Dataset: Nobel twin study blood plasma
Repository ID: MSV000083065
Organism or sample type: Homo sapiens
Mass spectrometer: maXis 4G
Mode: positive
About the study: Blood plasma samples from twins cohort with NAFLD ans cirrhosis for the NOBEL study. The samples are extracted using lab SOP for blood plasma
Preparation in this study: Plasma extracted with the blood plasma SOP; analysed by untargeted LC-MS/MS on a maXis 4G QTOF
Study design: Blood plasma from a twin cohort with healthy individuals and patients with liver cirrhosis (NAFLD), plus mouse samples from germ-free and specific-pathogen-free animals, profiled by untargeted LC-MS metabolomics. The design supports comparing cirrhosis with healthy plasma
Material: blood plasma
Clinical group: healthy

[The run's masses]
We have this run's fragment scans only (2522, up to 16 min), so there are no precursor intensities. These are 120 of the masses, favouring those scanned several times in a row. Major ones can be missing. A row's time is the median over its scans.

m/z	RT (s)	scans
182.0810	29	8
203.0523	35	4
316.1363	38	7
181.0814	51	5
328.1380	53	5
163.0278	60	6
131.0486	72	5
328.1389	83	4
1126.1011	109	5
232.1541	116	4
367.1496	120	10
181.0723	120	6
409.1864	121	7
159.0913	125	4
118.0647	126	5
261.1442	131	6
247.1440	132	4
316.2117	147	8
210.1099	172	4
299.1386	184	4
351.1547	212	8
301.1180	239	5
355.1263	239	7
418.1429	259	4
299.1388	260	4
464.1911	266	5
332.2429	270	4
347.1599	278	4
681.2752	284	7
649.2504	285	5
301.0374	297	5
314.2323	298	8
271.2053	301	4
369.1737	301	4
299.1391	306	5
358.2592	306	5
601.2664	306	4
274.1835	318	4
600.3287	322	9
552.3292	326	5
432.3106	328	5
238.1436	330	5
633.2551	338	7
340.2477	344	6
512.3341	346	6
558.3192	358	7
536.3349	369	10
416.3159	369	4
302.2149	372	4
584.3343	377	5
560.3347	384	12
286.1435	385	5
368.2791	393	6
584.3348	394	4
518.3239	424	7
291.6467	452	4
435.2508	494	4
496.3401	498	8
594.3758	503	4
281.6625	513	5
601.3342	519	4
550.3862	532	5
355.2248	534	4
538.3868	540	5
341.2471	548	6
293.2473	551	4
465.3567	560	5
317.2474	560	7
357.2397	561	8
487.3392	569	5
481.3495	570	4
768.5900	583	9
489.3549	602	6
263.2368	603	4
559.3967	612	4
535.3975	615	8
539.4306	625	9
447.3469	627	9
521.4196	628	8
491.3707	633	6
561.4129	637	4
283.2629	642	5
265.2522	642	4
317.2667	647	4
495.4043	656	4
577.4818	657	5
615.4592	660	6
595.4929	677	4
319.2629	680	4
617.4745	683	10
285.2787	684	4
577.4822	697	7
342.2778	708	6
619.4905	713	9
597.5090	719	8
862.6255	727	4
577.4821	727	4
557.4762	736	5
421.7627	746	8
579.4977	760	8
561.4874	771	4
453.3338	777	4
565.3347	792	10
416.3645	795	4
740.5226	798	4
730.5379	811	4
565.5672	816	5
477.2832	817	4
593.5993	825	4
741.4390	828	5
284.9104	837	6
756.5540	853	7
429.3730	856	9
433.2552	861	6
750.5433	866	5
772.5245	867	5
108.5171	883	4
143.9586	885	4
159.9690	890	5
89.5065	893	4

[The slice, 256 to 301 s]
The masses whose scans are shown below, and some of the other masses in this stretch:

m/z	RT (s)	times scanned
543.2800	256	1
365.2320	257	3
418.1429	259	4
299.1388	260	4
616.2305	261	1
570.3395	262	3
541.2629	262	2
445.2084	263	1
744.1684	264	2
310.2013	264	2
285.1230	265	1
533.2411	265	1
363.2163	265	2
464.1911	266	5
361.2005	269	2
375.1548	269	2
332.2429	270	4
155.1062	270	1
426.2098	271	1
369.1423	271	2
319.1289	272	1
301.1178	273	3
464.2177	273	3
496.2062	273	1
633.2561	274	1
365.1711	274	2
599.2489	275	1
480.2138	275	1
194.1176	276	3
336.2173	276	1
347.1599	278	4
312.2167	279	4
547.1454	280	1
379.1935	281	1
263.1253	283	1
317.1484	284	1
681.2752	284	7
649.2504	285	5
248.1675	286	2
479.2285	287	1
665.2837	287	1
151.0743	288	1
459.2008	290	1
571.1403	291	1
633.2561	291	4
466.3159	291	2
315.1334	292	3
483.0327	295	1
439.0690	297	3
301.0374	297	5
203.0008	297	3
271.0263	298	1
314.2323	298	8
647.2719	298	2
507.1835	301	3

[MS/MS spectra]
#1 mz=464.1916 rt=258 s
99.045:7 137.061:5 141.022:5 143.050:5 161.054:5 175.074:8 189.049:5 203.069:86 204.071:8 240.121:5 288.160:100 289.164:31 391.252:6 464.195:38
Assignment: Ion formula probably C23H30NO9+. This scan alone may not settle the call.

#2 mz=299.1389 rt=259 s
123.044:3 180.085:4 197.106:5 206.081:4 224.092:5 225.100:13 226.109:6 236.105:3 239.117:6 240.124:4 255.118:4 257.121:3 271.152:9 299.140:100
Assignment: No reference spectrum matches. No formula scored well. Losses from the precursor: C2H4O2 to 239.117. Fragments with one fitting formula: 123.044 C7H7O2+.

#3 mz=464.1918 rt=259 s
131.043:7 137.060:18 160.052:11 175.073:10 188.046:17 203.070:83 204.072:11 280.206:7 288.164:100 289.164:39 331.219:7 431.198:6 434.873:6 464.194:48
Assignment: Ion formula probably C23H30NO9+. This scan alone may not settle the call.
Fragment ions:
  137.060 C8H9O2+
  160.052 C10H8O2+•
  188.046 C11H8O3+•
  203.070 C12H11O3+
  280.206 C20H26N+
  289.164 C14H25O6+
  464.194 precursor

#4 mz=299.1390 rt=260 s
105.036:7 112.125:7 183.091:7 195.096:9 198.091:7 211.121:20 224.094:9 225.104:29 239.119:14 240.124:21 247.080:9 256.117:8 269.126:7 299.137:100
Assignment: Ion formula probably C17H19N2O3+.

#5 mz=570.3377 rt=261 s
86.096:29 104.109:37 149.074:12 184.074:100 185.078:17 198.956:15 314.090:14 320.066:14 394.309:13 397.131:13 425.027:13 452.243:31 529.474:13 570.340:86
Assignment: Ion formula probably C26H53NO10P+. This scan alone may not settle the call.

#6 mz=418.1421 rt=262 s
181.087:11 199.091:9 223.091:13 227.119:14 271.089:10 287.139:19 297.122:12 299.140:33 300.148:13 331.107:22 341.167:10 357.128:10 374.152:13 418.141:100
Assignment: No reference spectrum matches. No formula scored well. Losses from the precursor: CO2 to 374.152.

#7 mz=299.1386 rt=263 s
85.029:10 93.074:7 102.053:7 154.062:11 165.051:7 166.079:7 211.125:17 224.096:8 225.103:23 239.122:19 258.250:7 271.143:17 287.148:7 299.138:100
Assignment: Ion formula probably C17H19N2O3+.

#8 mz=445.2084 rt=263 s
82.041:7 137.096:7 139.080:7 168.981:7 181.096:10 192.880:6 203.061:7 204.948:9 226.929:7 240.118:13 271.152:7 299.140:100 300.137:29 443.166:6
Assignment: Ion formula probably C22H29N4O6+. This scan alone may not settle the call.

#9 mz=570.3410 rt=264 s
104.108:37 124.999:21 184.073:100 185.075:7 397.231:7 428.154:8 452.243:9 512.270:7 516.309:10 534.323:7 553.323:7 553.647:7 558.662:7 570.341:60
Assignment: Tentatively the lipid LPC 18:1;O3 (C26H52NO10P, [M+H]+). This scan alone may not settle the call.
Fragment ions:
  104.108 C5H14NO+
  124.999 C2H6O4P+
  184.073 C5H15NO4P+
  570.341 precursor

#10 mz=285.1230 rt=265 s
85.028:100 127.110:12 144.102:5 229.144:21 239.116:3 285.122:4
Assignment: Likely formula C16H16N2O3 ([M+H]+, ion C16H17N2O3+).
Fragment ions:
  85.028 C4H5O2+
  285.122 precursor

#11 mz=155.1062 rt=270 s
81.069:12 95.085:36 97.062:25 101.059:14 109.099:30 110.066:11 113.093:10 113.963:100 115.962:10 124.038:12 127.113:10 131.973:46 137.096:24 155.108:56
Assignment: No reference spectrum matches. No formula scored well. Losses from the precursor: H2O to 137.096, C2H4O2 to 95.085. Fragments with one fitting formula: 137.096 C9H13O+, 101.059 C5H9O2+, 95.085 C7H11+.

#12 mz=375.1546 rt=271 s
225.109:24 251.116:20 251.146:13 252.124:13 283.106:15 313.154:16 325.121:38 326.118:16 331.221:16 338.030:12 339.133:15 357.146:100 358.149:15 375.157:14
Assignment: Ion formula probably C19H23N2O6+.

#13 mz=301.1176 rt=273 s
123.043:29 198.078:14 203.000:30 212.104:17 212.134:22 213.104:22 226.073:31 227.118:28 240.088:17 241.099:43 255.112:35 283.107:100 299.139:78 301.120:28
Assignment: The ion is C16H17N2O4+.

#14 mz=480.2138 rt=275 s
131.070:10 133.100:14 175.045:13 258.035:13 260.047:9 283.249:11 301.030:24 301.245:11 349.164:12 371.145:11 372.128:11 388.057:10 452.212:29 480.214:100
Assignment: Ion formula probably C26H30N3O6+. This scan alone may not settle the call.

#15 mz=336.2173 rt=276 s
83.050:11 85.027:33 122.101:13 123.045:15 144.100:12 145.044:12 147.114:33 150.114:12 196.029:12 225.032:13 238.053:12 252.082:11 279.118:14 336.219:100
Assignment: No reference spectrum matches. No formula scored well.

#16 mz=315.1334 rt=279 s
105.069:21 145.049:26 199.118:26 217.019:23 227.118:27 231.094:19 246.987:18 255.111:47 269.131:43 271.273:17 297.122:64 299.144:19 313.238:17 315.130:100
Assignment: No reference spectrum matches. No formula scored well. Losses from the precursor: H2O to 297.122, C2H4O2 to 255.111.

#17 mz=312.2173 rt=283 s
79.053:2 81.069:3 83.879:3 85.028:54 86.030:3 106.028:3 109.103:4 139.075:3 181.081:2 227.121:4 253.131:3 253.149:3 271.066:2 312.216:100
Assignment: The ion is C17H30NO4+. This scan alone may not settle the call.
Fragment ions:
  81.069 C6H9+
  85.028 C4H5O2+
  106.028 C6H4NO+
  139.075 C8H11O2+
  312.216 precursor

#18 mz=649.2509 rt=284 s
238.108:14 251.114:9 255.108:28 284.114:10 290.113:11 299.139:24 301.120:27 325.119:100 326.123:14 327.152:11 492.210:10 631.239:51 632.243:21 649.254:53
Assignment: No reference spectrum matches. No formula scored well. Losses from the precursor: H2O to 631.239.

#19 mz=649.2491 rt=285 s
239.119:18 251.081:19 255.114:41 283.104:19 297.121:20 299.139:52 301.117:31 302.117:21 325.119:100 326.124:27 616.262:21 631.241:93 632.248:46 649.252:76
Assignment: Ion C32H35F2N8O3S+; neutral C32H34F2N8O3S, RDBE 19; structure open.
Fragment ions:
  631.241 C32H33F2N8O2S+ (H2O lost)
  632.248 C32H34F2N8O2S+•
  649.252 precursor

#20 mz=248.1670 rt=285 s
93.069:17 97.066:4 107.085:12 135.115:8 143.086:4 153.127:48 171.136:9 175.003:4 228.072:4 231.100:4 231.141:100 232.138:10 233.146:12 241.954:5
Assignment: Ion formula probably C12H26NO2S+. This scan alone may not settle the call.
Fragment ions:
  93.069 C7H9+
  107.085 C8H11+
  153.127 C10H17O+
  231.141 C12H23O2S+ (NH3 lost)

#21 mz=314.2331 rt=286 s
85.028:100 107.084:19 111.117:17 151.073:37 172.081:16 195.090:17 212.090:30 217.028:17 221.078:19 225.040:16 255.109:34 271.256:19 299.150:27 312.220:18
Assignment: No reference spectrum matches. No formula scored well. Fragments with one fitting formula: 85.028 C4H5O2+.

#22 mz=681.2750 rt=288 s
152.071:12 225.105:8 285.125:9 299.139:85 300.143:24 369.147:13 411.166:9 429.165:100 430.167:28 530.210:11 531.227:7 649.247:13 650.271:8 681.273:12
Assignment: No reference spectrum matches. No formula scored well. Losses from the precursor: CH4O to 649.247. Fragments with one fitting formula: 152.071 C8H10NO2+.

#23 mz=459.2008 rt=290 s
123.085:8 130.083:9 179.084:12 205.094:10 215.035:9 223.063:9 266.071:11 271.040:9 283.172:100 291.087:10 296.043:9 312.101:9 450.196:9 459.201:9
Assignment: Ion formula probably C25H31O8+. This scan alone may not settle the call. Some main peaks are unassigned, so the spectrum may be mixed.

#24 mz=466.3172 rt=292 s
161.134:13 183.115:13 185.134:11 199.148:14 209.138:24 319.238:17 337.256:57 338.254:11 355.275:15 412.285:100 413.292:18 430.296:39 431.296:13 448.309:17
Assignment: The ion is C26H44NO6+.

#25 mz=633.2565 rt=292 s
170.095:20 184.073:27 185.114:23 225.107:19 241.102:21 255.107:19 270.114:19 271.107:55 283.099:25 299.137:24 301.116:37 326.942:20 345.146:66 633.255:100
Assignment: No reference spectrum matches. No formula scored well.

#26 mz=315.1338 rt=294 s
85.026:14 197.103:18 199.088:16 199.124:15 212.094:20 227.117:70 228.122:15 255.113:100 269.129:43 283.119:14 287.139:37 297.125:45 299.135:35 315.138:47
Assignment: Likely formula C17H18N2O4 ([M+H]+, ion C17H19N2O4+).

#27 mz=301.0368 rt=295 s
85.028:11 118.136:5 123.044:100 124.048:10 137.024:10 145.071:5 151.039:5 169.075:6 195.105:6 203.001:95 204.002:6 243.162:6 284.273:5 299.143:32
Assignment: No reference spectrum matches. No formula scored well. Fragments with one fitting formula: 123.044 C7H7O2+, 85.028 C4H5O2+.

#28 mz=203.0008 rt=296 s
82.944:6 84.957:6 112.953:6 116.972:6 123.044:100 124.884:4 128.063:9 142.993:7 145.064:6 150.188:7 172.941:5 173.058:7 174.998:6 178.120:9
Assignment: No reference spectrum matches. Formula candidates: C7H7O5S+, score 0.45. Losses from the precursor: SO3 to 123.044. Fragments with one fitting formula: 123.044 C7H7O2+.

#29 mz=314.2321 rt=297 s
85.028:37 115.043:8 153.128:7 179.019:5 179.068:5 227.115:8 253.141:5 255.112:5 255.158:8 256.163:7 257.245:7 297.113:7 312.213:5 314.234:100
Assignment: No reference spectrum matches. No formula scored well. Losses from the precursor: C3H9N to 255.158.

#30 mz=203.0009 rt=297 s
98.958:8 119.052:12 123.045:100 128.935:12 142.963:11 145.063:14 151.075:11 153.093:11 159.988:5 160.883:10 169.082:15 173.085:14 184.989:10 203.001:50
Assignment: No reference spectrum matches. No formula scored well. Losses from the precursor: H2O to 184.989, SO3 to 123.045.

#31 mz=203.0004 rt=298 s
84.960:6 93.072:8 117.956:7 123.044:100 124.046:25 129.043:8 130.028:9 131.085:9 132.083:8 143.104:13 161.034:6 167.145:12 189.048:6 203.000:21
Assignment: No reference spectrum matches. Formula candidates: C7H7O5S+, score 0.15. Losses from the precursor: SO3 to 123.044. Fragments with one fitting formula: 123.044 C7H7O2+.

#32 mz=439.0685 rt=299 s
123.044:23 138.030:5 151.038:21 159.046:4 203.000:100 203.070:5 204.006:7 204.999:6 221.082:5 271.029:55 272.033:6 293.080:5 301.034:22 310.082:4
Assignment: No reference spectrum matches. No formula scored well. Fragments with one fitting formula: 151.038 C8H7O3+, 123.044 C7H7O2+.

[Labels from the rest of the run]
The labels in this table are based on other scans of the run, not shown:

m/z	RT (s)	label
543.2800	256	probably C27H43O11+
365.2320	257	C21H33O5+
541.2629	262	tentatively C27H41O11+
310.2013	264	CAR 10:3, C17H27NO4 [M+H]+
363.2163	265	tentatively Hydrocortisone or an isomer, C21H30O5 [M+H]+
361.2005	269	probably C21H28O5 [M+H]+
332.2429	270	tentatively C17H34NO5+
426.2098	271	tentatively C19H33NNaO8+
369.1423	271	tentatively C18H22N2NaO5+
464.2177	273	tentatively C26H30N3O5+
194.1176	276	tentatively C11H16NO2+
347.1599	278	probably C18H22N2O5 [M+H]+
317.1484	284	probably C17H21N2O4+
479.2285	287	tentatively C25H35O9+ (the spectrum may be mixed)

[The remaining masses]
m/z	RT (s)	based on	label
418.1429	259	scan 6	no label
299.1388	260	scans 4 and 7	tentatively C17H19N2O3+
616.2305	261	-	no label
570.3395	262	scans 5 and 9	tentatively LPC 18:1;O3, C26H52NO10P [M+H]+
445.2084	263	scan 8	tentatively C22H29N4O6+
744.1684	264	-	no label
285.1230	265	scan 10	probably C16H16N2O3 [M+H]+
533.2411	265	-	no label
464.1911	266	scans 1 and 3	tentatively C23H30NO9+
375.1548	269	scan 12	tentatively C19H23N2O6+
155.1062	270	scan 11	no label
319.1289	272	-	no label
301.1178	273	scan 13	probably C16H17N2O4+
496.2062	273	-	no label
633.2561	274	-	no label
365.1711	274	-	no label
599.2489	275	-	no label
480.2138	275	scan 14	tentatively C26H30N3O6+
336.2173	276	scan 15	no label
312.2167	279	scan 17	probably C17H30NO4+
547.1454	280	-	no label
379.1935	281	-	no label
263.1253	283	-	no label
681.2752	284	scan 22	no label
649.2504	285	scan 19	C32H35F2N8O3S+
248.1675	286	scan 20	tentatively C12H26NO2S+
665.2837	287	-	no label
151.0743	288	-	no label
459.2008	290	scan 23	tentatively C25H31O8+ (the spectrum may be mixed)
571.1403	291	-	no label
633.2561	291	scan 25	no label
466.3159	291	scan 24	probably C26H44NO6+
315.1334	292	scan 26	probably C17H18N2O4 [M+H]+
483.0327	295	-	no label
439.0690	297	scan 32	no label
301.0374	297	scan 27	no label
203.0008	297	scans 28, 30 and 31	no label
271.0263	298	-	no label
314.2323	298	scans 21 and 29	no label
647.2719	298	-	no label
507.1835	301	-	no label